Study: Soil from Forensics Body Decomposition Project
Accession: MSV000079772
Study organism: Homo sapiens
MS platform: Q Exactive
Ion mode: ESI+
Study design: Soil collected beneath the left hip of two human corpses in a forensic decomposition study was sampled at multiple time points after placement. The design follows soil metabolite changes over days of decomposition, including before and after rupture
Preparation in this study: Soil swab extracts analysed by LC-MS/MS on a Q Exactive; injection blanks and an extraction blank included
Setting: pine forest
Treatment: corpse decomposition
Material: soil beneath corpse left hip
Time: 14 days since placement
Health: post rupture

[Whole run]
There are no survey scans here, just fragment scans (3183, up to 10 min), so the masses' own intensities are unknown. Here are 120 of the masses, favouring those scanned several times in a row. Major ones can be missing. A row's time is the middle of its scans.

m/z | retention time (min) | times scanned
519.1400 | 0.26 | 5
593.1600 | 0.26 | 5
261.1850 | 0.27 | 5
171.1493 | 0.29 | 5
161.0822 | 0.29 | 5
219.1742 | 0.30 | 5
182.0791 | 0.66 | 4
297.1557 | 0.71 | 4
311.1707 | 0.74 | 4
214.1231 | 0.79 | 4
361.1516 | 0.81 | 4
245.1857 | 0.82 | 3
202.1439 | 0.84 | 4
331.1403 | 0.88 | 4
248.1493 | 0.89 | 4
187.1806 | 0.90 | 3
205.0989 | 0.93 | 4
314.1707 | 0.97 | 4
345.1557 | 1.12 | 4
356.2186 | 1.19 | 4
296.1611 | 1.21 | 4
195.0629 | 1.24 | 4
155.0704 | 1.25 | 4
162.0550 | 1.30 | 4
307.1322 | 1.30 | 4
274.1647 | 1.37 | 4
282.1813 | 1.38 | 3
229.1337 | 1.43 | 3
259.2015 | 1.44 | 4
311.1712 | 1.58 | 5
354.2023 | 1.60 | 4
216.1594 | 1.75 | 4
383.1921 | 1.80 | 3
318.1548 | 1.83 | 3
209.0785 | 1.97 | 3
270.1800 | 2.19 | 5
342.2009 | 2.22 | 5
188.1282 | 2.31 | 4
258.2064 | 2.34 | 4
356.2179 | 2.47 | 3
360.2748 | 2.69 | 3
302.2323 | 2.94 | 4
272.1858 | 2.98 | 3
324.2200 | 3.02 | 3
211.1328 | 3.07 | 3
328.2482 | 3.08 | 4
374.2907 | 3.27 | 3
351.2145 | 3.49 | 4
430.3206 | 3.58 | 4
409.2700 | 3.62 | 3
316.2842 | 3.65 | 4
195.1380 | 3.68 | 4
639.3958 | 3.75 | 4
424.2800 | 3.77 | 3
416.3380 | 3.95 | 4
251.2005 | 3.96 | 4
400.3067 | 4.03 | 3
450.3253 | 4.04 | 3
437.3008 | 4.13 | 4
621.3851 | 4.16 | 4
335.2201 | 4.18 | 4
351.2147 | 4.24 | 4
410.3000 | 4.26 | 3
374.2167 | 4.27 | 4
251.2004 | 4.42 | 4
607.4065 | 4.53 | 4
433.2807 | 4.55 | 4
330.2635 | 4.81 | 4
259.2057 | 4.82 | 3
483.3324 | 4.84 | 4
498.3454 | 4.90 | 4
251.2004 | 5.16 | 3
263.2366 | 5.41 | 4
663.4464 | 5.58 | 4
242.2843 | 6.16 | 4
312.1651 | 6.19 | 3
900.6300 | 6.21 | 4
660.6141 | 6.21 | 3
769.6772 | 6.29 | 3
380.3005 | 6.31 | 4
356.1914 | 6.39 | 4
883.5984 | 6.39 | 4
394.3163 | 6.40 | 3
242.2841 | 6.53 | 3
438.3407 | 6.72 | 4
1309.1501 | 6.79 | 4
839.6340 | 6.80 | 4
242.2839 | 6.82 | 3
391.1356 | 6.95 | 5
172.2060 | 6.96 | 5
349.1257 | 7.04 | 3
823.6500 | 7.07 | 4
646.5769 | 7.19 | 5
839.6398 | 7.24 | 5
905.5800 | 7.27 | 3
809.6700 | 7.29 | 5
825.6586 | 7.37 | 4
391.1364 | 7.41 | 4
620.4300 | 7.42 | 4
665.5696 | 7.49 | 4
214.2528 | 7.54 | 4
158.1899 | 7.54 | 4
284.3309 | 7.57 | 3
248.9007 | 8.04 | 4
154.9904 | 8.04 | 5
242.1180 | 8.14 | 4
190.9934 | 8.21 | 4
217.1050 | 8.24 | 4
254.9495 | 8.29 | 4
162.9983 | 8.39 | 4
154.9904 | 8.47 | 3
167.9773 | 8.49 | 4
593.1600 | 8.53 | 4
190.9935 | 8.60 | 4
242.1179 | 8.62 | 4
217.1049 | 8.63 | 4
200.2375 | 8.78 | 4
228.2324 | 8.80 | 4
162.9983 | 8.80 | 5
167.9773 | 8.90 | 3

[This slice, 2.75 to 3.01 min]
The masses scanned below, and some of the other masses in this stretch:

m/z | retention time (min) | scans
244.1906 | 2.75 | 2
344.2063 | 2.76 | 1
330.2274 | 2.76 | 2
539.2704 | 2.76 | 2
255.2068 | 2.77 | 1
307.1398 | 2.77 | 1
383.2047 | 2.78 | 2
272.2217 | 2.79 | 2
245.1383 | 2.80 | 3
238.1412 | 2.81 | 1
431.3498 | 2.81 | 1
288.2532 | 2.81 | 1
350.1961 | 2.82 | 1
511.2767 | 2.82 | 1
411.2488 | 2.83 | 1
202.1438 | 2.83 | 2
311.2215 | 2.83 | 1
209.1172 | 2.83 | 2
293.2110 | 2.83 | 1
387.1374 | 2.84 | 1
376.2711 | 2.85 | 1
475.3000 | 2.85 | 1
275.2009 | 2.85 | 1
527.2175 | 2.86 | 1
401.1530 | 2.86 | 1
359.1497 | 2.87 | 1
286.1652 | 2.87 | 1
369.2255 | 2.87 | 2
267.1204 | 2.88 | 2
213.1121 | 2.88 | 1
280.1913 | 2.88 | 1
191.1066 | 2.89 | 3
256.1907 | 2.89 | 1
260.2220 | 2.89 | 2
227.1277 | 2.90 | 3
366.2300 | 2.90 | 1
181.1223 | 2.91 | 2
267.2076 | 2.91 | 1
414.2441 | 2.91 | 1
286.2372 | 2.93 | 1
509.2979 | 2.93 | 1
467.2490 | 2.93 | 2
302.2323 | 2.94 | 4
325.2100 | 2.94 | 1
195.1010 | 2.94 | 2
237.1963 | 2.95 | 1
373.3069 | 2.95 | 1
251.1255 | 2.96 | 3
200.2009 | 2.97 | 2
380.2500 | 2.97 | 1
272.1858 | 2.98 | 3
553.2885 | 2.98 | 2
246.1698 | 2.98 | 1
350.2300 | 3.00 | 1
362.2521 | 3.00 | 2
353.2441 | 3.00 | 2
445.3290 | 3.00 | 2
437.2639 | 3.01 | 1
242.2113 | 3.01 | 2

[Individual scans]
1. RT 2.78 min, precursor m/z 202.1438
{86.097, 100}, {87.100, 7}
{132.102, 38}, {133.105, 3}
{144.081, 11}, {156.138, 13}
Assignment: The ion is C10H20NO3+. Likely class: Carboxylic acids and derivatives.
Assigned peaks: 86.097 = C5H12N+ (loss of C5H8O3); 132.102 = C6H14NO2+ (loss of C4H6O); 156.138 = C9H18NO+ (loss of CH2O2)

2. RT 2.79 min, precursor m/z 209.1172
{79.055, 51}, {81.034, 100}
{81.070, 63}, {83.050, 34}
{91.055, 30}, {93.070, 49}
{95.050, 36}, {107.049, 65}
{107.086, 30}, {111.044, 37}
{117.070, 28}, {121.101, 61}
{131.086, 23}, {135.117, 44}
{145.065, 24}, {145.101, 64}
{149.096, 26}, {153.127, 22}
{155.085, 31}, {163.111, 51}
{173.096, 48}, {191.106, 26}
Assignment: The ion is C12H17O3+.
Assigned peaks: 79.055 = C6H7+ (loss of C6H10O3); 81.034 = C5H5O+ (loss of C7H12O2); 81.070 = C6H9+ (loss of C6H8O3); 83.050 = C5H7O+ (loss of C7H10O2); 91.055 = C7H7+ (loss of C5H10O3); 93.070 = C7H9+ (loss of C5H8O3); 95.050 = C6H7O+ (loss of C6H10O2); 107.049 = C7H7O+ (loss of C5H10O2); 107.086 = C8H11+ (loss of C4H6O3); 111.044 = C6H7O2+ (loss of C6H10O); 117.070 = C9H9+ (loss of C3H8O3); 131.086 = C10H11+ (loss of C2H6O3); 135.117 = C10H15+ (loss of C2H2O3); 145.065 = C10H9O+; 145.101 = C11H13+ (loss of CH2O2 + H2O); 149.096 = C10H13O+ (loss of C2H4O2); 153.127 = C10H17O+ (loss of C2O2); 155.085 = C12H11+ (loss of 3 H2O); 163.111 = C11H15O+ (loss of CH2O2); 173.096 = C12H13O+ (loss of 2 H2O); 191.106 = C12H15O2+ (loss of H2O)

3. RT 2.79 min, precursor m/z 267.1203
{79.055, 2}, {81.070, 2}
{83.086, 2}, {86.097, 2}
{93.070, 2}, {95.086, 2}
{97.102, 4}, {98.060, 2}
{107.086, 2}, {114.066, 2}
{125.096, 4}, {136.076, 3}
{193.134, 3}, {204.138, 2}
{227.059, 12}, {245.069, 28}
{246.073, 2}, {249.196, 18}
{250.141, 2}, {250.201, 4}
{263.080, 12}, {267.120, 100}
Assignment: Tentative composition C12H20NaO5+. Another ion of the same compound would help confirm this.

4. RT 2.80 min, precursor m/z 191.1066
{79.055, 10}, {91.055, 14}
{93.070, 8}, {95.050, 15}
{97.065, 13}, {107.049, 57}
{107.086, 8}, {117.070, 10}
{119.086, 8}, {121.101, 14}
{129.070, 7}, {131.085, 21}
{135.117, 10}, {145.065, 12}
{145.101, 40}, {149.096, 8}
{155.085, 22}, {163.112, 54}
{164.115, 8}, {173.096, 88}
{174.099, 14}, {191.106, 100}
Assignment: The ion is C12H15O2+.
Assigned peaks: 79.055 = C6H7+ (loss of C6H8O2); 91.055 = C7H7+ (loss of C5H8O2); 93.070 = C7H9+ (loss of C5H6O2); 95.050 = C6H7O+ (loss of C6H8O); 97.065 = C6H9O+ (loss of C6H6O); 107.049 = C7H7O+ (loss of C5H8O); 107.086 = C8H11+ (loss of C4H4O2); 117.070 = C9H9+ (loss of C3H6O2); 119.086 = C9H11+ (loss of C3H4O2); 129.070 = C10H9+ (loss of C2H6O2); 131.085 = C10H11+ (loss of C2H4O2); 135.117 = C10H15+ (loss of C2O2); 145.065 = C10H9O+ (loss of C2H6O); 145.101 = C11H13+ (loss of CH2O2); 149.096 = C10H13O+ (loss of C2H2O); 155.085 = C12H11+ (loss of 2 H2O); 163.112 = C11H15O+ (loss of CO); 173.096 = C12H13O+ (loss of H2O); 191.106 = precursor

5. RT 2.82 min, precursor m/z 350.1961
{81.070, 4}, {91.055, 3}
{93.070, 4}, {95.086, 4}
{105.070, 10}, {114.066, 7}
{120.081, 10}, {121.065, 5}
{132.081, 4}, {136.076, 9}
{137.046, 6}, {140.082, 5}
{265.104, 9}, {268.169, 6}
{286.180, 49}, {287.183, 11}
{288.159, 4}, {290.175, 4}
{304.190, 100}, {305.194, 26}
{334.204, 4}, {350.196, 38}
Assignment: Likely formula C19H27NO5 ([M+H]+, ion C19H28NO5+).
Assigned peaks: 81.070 = C6H9+; 105.070 = C8H9+; 120.081 = C8H10N+; 121.065 = C8H9O+; 136.076 = C8H10NO+; 268.169 = C18H22NO+; 286.180 = C18H24NO2+ (loss of CH2O2 + H2O); 304.190 = C18H26NO3+ (loss of CH2O2); 350.196 = precursor

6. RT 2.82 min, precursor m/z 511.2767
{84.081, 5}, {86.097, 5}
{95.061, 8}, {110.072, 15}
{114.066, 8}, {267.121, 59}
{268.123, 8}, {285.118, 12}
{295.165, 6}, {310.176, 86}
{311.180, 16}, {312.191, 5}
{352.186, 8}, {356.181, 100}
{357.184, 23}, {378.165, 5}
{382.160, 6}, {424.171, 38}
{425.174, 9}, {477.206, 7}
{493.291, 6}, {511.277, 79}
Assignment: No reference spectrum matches. No formula scored well. Fragments with one fitting formula: 114.066 C4H8N3O+, 110.072 C5H8N3+, 95.061 C5H7N2+.

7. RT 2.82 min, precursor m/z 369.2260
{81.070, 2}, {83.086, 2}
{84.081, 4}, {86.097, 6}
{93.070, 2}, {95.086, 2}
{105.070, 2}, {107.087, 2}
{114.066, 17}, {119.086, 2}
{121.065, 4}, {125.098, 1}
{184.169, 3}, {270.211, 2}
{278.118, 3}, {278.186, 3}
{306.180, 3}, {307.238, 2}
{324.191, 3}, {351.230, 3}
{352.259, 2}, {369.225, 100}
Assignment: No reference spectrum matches. No formula scored well. Fragments with one fitting formula: 121.065 C8H9O+, 119.086 C9H11+, 114.066 C4H8N3O+, 105.070 C8H9+, 95.086 C7H11+, 93.070 C7H9+, 86.097 C5H12N+, 84.081 C5H10N+, 83.086 C6H11+, 81.070 C6H9+. Commonly read as 86.097 (leucine or isoleucine immonium), 84.081 (lysine or pipecolate immonium), though other structures fit.

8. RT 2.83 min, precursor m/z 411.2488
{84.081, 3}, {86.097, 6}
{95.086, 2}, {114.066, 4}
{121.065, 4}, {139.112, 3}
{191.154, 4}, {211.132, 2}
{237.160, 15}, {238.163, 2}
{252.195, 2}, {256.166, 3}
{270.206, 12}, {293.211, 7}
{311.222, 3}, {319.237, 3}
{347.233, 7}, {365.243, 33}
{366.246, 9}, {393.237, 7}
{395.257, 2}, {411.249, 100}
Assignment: Formula only (level 4): C21H34N2O6, [M+H]+.
Assigned peaks: 84.081 = C5H10N+; 86.097 = C5H12N+; 95.086 = C7H11+; 121.065 = C8H9O+; 139.112 = C9H15O+; 191.154 = C12H19N2+; 237.160 = C13H21N2O2+ (loss of C8H14O4); 270.206 = C15H28NO3+ (loss of C6H7NO3); 293.211 = C18H29O3+ (loss of C3H6N2O3); 311.222 = C18H31O4+ (loss of C3H4N2O2); 347.233 = C20H31N2O3+ (loss of CH2O2 + H2O); 365.243 = C20H33N2O4+ (loss of CH2O2); 411.249 = precursor

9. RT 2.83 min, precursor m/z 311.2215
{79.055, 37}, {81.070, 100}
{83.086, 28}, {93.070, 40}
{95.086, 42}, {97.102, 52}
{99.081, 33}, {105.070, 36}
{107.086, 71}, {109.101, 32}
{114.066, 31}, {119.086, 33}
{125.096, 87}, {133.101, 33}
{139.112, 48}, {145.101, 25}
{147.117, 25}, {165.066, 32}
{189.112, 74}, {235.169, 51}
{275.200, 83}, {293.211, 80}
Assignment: The ion is best explained as C18H31O4+.
Assigned peaks: 79.055 = C6H7+; 81.070 = C6H9+; 83.086 = C6H11+; 93.070 = C7H9+; 95.086 = C7H11+; 97.102 = C7H13+; 99.081 = C6H11O+; 105.070 = C8H9+; 107.086 = C8H11+; 109.101 = C8H13+; 119.086 = C9H11+ (loss of C9H20O4); 139.112 = C9H15O+ (loss of C9H16O3); 145.101 = C11H13+; 147.117 = C11H15+ (loss of C7H16O4); 189.112 = C9H17O4+ (loss of C9H14); 235.169 = C15H23O2+ (loss of C3H8O2); 275.200 = C18H27O2+ (loss of 2 H2O); 293.211 = C18H29O3+ (loss of H2O)

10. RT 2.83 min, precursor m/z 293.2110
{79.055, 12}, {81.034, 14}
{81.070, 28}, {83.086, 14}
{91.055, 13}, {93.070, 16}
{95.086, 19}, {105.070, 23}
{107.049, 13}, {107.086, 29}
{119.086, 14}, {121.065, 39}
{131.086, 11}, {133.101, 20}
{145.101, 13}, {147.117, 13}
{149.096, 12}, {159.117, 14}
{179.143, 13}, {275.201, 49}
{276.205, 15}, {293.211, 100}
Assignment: The ion is C18H29O3+.
Assigned peaks: 79.055 = C6H7+; 81.034 = C5H5O+; 81.070 = C6H9+; 83.086 = C6H11+; 91.055 = C7H7+; 93.070 = C7H9+; 95.086 = C7H11+ (loss of C11H18O3); 105.070 = C8H9+ (loss of C10H20O3); 107.049 = C7H7O+ (loss of C11H22O2); 107.086 = C8H11+ (loss of C10H18O3); 119.086 = C9H11+ (loss of C9H18O3); 121.065 = C8H9O+ (loss of C10H20O2); 131.086 = C10H11+ (loss of C8H18O3); 145.101 = C11H13+ (loss of C7H16O3); 147.117 = C11H15+ (loss of C7H14O3); 149.096 = C10H13O+ (loss of C8H16O2); 159.117 = C12H15+ (loss of C6H14O3); 179.143 = C12H19O+ (loss of C6H10O2); 275.201 = C18H27O2+ (loss of H2O); 293.211 = precursor

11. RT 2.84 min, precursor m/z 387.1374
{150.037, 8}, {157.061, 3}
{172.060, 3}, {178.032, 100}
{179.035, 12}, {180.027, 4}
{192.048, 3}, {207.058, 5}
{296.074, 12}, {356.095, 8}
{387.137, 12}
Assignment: Likely CNCCN1C(=O)C(OC(C)=O)C(c2ccc(O)cc2)Sc2ccccc21 (C20H22N2O4S, [M+H]+).
Chance of each structure for C20H22N2O4S [M+H]+: CNCCN1C(=O)C(OC(C)=O)C(c2ccc(O)cc2)Sc2ccccc21 74%; none of these 26%
Assigned peaks: 150.037 = C8H8NS+; 178.032 = C9H8NOS+; 207.058 = C10H11N2OS+ (loss of C10H12O3); 296.074 = C17H14NO2S+ (loss of C3H9NO2); 356.095 = C19H18NO4S+ (loss of CH5N); 387.137 = precursor

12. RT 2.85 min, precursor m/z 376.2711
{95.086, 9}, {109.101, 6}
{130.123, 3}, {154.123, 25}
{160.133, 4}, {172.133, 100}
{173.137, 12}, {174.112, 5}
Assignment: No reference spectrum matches. No formula scored well. Fragments with one fitting formula: 109.101 C8H13+, 95.086 C7H11+.

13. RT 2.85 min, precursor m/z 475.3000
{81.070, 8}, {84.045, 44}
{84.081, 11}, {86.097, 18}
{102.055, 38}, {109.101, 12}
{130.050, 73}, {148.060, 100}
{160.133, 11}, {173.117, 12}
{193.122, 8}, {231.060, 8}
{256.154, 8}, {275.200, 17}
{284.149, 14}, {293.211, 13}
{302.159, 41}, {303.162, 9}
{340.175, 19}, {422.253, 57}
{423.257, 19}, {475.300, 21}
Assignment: Likely formula C23H39NO8 ([M+NH4]+, ion C23H43N2O8+).
Assigned peaks: 81.070 = C6H9+; 84.045 = C4H6NO+; 84.081 = C5H10N+; 86.097 = C5H12N+; 102.055 = C4H8NO2+; 109.101 = C8H13+; 130.050 = C5H8NO3+; 148.060 = C5H10NO4+; 160.133 = C8H18NO2+; 173.117 = C9H17O3+; 193.122 = C12H17O2+; 256.154 = C13H22NO4+; 284.149 = C14H22NO5+ (loss of C9H21NO3); 293.211 = C18H29O3+ (loss of C5H14N2O5); 302.159 = C14H24NO6+ (loss of C9H19NO2); 422.253 = C23H36NO6+ (loss of 2 H2O + NH3); 475.300 = precursor

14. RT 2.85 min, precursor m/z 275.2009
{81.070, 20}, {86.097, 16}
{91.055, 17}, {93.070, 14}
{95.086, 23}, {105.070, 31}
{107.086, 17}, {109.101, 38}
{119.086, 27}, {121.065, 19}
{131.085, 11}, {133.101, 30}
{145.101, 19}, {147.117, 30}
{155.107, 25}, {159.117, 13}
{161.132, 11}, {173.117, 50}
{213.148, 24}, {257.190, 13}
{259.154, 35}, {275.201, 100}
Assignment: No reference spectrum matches. No formula scored well. Precursor loses H2O to 257.190. Fragments with one fitting formula: 161.132 C12H17+, 159.117 C12H15+, 147.117 C11H15+, 145.101 C11H13+, 131.085 C10H11+, 121.065 C8H9O+, 119.086 C9H11+, 109.101 C8H13+, 107.086 C8H11+, 105.070 C8H9+, 95.086 C7H11+, 93.070 C7H9+, 91.055 C7H7+, 86.097 C5H12N+, 81.070 C6H9+. Commonly read as 91.055 (benzyl or tropylium), 86.097 (leucine or isoleucine immonium), though other structures fit.

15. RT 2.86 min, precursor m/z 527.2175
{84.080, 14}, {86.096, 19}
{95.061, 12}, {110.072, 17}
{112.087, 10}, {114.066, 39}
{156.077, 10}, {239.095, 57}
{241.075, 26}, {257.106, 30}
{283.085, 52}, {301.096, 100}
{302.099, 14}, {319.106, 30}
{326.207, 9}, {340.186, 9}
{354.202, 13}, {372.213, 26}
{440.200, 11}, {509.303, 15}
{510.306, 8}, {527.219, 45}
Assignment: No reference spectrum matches. No formula scored well. Fragments with one fitting formula: 156.077 C6H10N3O2+, 114.066 C4H8N3O+, 112.087 C5H10N3+, 110.072 C5H8N3+, 95.061 C5H7N2+, 86.096 C5H12N+, 84.080 C5H10N+. Commonly read as 110.072 (histidine immonium), 86.096 (leucine or isoleucine immonium), though other structures fit.

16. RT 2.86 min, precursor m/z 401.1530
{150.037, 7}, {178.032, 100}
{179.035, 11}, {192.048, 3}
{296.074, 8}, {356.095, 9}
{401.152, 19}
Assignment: [M+H]+ of C21H24N2O4S; best candidate, uncertain: CC(=O)OC1C(=O)N(CCN(C)C)c2ccccc2SC1c1ccc(O)cc1.
Chance of each structure for C21H24N2O4S [M+H]+: CC(=O)OC1C(=O)N(CCN(C)C)c2ccccc2SC1c1ccc(O)cc1 56%; N-Desmethyl Diltiazem, CNCCN1C(=O)C(OC(C)=O)C(c2ccc(OC)cc2)Sc2ccccc21 13%; none of these 31%
Assigned peaks: 150.037 = C8H8NS+; 178.032 = C9H8NOS+; 296.074 = C17H14NO2S+ (loss of C4H11NO2); 356.095 = C19H18NO4S+ (loss of C2H7N); 401.152 = precursor

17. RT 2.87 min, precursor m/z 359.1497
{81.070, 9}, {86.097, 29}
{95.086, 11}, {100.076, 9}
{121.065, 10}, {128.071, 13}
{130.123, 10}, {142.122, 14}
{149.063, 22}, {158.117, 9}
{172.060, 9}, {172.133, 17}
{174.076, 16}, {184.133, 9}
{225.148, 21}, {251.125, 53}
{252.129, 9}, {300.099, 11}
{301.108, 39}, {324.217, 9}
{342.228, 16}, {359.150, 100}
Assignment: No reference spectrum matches. No formula scored well. Fragments with one fitting formula: 130.123 C7H16NO+, 128.071 C6H10NO2+, 121.065 C8H9O+, 100.076 C5H10NO+, 95.086 C7H11+, 86.097 C5H12N+, 81.070 C6H9+. Commonly read as 86.097 (leucine or isoleucine immonium), though other structures fit.

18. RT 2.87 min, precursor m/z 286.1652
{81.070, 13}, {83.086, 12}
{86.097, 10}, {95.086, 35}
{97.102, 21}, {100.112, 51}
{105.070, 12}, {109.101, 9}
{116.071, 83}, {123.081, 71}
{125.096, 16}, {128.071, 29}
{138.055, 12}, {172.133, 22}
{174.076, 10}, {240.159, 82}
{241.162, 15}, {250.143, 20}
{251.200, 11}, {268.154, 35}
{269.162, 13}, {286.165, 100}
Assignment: Likely formula C14H23NO5 ([M+H]+, ion C14H24NO5+).
Assigned peaks: 81.070 = C6H9+; 83.086 = C6H11+; 86.097 = C5H12N+; 95.086 = C7H11+ (loss of C7H13NO5); 97.102 = C7H13+ (loss of C7H11NO5); 100.112 = C6H14N+ (loss of C8H10O5); 105.070 = C8H9+ (loss of C6H15NO5); 109.101 = C8H13+ (loss of C6H11NO5); 116.071 = C5H10NO2+ (loss of C9H14O3); 123.081 = C8H11O+ (loss of C6H13NO4); 128.071 = C6H10NO2+ (loss of C8H14O3); 138.055 = C7H8NO2+ (loss of C7H16O3); 172.133 = C9H18NO2+ (loss of C5H6O3); 174.076 = C7H12NO4+ (loss of C7H12O); 240.159 = C13H22NO3+ (loss of CH2O2); 250.143 = C14H20NO3+ (loss of 2 H2O); 268.154 = C14H22NO4+ (loss of H2O); 269.162 = C14H23NO4+•; 286.165 = precursor

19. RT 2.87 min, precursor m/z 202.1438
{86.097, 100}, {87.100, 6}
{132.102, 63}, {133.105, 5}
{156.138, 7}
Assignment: The ion is C10H20NO3+. Likely class: Carboxylic acids and derivatives.
Assigned peaks: 86.097 = C5H12N+ (loss of C5H8O3); 132.102 = C6H14NO2+ (loss of C4H6O); 156.138 = C9H18NO+ (loss of CH2O2)

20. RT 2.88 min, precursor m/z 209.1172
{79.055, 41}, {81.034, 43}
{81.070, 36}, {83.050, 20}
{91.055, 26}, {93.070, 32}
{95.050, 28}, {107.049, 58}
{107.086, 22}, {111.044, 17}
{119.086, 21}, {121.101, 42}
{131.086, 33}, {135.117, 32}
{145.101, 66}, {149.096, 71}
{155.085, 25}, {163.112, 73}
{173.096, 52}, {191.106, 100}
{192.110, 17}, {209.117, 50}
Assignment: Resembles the [M+H]+ spectrum of 12-hydroxyjasmonic acid (O=C(O)CC1CCC(=O)C1CC=CCCO, m/z 227.1278); the precursor differs by -H2O. (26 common, 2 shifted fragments) That gives C12H17O3+. The link is tentative.
Assigned peaks: 79.055 = C6H7+ (loss of C6H10O3); 81.070 = C6H9+ (loss of C6H8O3); 83.050 = C5H7O+ (loss of C7H10O2); 91.055 = C7H7+ (loss of C5H10O3); 93.070 = C7H9+ (loss of C5H8O3); 95.050 = C6H7O+ (loss of C6H10O2); 107.049 = C7H7O+ (loss of C5H10O2); 107.086 = C8H11+ (loss of C4H6O3); 111.044 = C6H7O2+ (loss of C6H10O); 119.086 = C9H11+ (loss of C3H6O3); 131.086 = C10H11+ (loss of C2H6O3); 135.117 = C10H15+ (loss of C2H2O3); 145.101 = C11H13+ (loss of CH2O2 + H2O); 149.096 = C10H13O+ (loss of C2H4O2); 155.085 = C12H11+ (loss of 3 H2O); 163.112 = C11H15O+ (loss of CH2O2); 173.096 = C12H13O+ (loss of 2 H2O); 191.106 = C12H15O2+ (loss of H2O); 209.117 = precursor

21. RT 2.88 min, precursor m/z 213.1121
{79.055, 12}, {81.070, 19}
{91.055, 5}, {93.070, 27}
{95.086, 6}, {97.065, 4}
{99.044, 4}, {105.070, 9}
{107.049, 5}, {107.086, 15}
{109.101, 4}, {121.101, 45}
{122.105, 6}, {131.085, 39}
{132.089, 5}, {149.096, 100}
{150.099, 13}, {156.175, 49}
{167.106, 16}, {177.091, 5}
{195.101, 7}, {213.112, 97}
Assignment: Likely formula C11H16O4 ([M+H]+, ion C11H17O4+).
Assigned peaks: 79.055 = C6H7+ (loss of C5H10O4); 81.070 = C6H9+ (loss of C5H8O4); 91.055 = C7H7+ (loss of C4H10O4); 93.070 = C7H9+ (loss of C4H8O4); 95.086 = C7H11+ (loss of C4H6O4); 99.044 = C5H7O2+ (loss of C6H10O2); 105.070 = C8H9+ (loss of C3H8O4); 107.049 = C7H7O+ (loss of C4H10O3); 107.086 = C8H11+ (loss of C3H6O4); 109.101 = C8H13+ (loss of C3H4O4); 131.085 = C10H11+; 149.096 = C10H13O+ (loss of CH2O2 + H2O); 167.106 = C10H15O2+ (loss of CH2O2); 177.091 = C11H13O2+ (loss of 2 H2O); 195.101 = C11H15O3+ (loss of H2O); 213.112 = precursor

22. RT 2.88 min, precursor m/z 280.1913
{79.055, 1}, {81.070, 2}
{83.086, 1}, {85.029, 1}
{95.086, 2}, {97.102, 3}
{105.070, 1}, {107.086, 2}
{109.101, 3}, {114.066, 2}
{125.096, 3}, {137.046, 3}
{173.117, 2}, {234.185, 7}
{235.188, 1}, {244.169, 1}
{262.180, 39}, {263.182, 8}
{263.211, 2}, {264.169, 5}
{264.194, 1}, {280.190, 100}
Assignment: The ion is C16H26NO3+.
Assigned peaks: 81.070 = C6H9+ (loss of C10H17NO3); 95.086 = C7H11+ (loss of C9H15NO3); 97.102 = C7H13+ (loss of C9H13NO3); 109.101 = C8H13+ (loss of C8H13NO3); 173.117 = C9H17O3+ (loss of C7H9N); 234.185 = C15H24NO+ (loss of CH2O2); 262.180 = C16H24NO2+ (loss of H2O); 280.190 = precursor

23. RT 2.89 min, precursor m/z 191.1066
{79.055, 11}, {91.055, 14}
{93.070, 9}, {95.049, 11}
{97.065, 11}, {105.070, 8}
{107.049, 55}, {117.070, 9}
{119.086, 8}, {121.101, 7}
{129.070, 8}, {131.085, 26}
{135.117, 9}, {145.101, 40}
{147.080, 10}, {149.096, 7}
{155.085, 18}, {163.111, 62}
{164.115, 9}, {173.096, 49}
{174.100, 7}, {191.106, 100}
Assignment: The ion is C12H15O2+.
Assigned peaks: 79.055 = C6H7+ (loss of C6H8O2); 91.055 = C7H7+ (loss of C5H8O2); 93.070 = C7H9+ (loss of C5H6O2); 95.049 = C6H7O+ (loss of C6H8O); 97.065 = C6H9O+ (loss of C6H6O); 105.070 = C8H9+ (loss of C4H6O2); 107.049 = C7H7O+ (loss of C5H8O); 117.070 = C9H9+ (loss of C3H6O2); 119.086 = C9H11+ (loss of C3H4O2); 129.070 = C10H9+ (loss of C2H6O2); 131.085 = C10H11+ (loss of C2H4O2); 135.117 = C10H15+ (loss of C2O2); 145.101 = C11H13+ (loss of CH2O2); 147.080 = C10H11O+ (loss of C2H4O); 149.096 = C10H13O+ (loss of C2H2O); 155.085 = C12H11+ (loss of 2 H2O); 163.111 = C11H15O+ (loss of CO); 173.096 = C12H13O+ (loss of H2O); 191.106 = precursor

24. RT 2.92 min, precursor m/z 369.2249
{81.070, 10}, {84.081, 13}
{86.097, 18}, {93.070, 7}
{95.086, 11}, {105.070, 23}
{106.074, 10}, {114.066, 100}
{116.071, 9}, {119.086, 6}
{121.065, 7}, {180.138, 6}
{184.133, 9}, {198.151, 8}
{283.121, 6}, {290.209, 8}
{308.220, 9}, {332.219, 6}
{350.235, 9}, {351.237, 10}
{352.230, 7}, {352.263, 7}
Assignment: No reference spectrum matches. No formula scored well. Fragments with one fitting formula: 121.065 C8H9O+, 119.086 C9H11+, 116.071 C5H10NO2+, 114.066 C4H8N3O+, 105.070 C8H9+, 95.086 C7H11+, 93.070 C7H9+, 86.097 C5H12N+, 84.081 C5H10N+, 81.070 C6H9+. Commonly read as 86.097 (leucine or isoleucine immonium), though other structures fit.

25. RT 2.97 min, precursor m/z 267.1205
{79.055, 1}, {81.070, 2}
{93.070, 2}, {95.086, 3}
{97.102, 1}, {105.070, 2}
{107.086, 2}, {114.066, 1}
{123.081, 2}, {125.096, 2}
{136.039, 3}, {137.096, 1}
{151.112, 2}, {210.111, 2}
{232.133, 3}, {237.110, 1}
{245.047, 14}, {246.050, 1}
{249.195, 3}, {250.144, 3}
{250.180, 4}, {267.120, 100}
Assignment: Tentative composition C12H20NaO5+. Another ion of the same compound would help confirm this.

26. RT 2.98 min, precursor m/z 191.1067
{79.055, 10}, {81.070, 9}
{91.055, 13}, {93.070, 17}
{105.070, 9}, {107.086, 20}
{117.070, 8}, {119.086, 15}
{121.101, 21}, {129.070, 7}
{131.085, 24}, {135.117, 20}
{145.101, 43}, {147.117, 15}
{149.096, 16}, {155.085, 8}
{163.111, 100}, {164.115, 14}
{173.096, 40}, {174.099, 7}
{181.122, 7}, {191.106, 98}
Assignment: The ion is C12H15O2+.
Assigned peaks: 79.055 = C6H7+ (loss of C6H8O2); 81.070 = C6H9+ (loss of C6H6O2); 91.055 = C7H7+ (loss of C5H8O2); 93.070 = C7H9+ (loss of C5H6O2); 105.070 = C8H9+ (loss of C4H6O2); 107.086 = C8H11+ (loss of C4H4O2); 117.070 = C9H9+ (loss of C3H6O2); 119.086 = C9H11+ (loss of C3H4O2); 129.070 = C10H9+ (loss of C2H6O2); 131.085 = C10H11+ (loss of C2H4O2); 135.117 = C10H15+ (loss of C2O2); 145.101 = C11H13+ (loss of CH2O2); 147.117 = C11H15+ (loss of CO2); 149.096 = C10H13O+ (loss of C2H2O); 155.085 = C12H11+ (loss of 2 H2O); 163.111 = C11H15O+ (loss of CO); 173.096 = C12H13O+ (loss of H2O); 191.106 = precursor

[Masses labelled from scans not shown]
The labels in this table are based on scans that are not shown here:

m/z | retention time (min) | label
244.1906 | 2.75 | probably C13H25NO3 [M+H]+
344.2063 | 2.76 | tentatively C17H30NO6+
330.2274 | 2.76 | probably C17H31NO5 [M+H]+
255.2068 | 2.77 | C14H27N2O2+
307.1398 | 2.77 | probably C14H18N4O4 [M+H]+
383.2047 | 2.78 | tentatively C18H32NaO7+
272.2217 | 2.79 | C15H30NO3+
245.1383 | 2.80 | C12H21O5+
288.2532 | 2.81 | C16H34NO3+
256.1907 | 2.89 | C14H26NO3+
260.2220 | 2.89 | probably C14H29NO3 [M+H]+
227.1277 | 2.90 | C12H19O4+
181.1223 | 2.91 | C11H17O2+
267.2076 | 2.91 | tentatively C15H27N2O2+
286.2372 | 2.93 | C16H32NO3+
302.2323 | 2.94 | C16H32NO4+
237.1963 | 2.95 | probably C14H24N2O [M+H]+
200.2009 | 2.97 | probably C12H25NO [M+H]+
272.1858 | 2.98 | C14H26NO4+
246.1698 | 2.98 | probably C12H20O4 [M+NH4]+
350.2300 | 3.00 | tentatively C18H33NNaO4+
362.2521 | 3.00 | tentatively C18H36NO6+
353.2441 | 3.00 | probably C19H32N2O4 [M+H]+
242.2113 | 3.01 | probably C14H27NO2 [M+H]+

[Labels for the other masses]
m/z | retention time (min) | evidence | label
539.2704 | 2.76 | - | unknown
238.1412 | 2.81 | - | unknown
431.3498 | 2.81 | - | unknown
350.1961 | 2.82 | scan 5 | probably C19H27NO5 [M+H]+
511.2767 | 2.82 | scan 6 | unknown
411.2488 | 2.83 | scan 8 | probably C21H34N2O6 [M+H]+
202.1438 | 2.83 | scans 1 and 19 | C10H20NO3+
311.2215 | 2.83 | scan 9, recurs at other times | C18H31O4+ (perhaps background, or a peak's tail)
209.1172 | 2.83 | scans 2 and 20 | C12H17O3+
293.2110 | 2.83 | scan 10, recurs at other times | C18H29O3+ (perhaps background, or a peak's tail)
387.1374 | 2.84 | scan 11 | likely CNCCN1C(=O)C(OC(C)=O)C(c2ccc(O)cc2)Sc2ccccc21, C20H22N2O4S [M+H]+
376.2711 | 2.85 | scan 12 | unknown
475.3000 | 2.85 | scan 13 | probably C23H39NO8 [M+NH4]+
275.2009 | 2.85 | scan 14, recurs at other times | unknown (perhaps background, or a peak's tail)
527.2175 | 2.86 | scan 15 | unknown
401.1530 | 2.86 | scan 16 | tentatively CC(=O)OC1C(=O)N(CCN(C)C)c2ccccc2SC1c1ccc(O)cc1, C21H24N2O4S [M+H]+
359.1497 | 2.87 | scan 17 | unknown
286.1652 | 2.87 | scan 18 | probably C14H23NO5 [M+H]+
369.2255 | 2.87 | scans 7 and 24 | unknown
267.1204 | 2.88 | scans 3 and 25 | tentatively C12H20NaO5+
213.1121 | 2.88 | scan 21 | probably C11H16O4 [M+H]+
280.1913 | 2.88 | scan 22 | C16H26NO3+
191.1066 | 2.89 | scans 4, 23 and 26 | C12H15O2+
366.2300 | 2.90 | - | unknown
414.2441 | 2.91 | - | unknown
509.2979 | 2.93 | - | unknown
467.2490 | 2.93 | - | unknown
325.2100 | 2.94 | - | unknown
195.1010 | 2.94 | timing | probably [M+H-H2O]+ of the molecule that gives 213.1121 (C11H16O4)
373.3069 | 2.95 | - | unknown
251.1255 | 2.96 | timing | probably [M+Na]+ of the molecule that gives 246.1698 (C12H20O4)
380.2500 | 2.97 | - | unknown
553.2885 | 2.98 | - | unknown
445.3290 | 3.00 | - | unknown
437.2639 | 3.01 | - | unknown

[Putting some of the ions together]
- At 2.88 min, 2 masses probably come from one molecule, C11H16O4: 213.1121 [M+H]+ and 195.1010 [M+H-H2O]+.
- At 2.98 min, 2 masses probably come from one molecule, C12H20O4: 246.1698 [M+NH4]+ and 251.1255 [M+Na]+.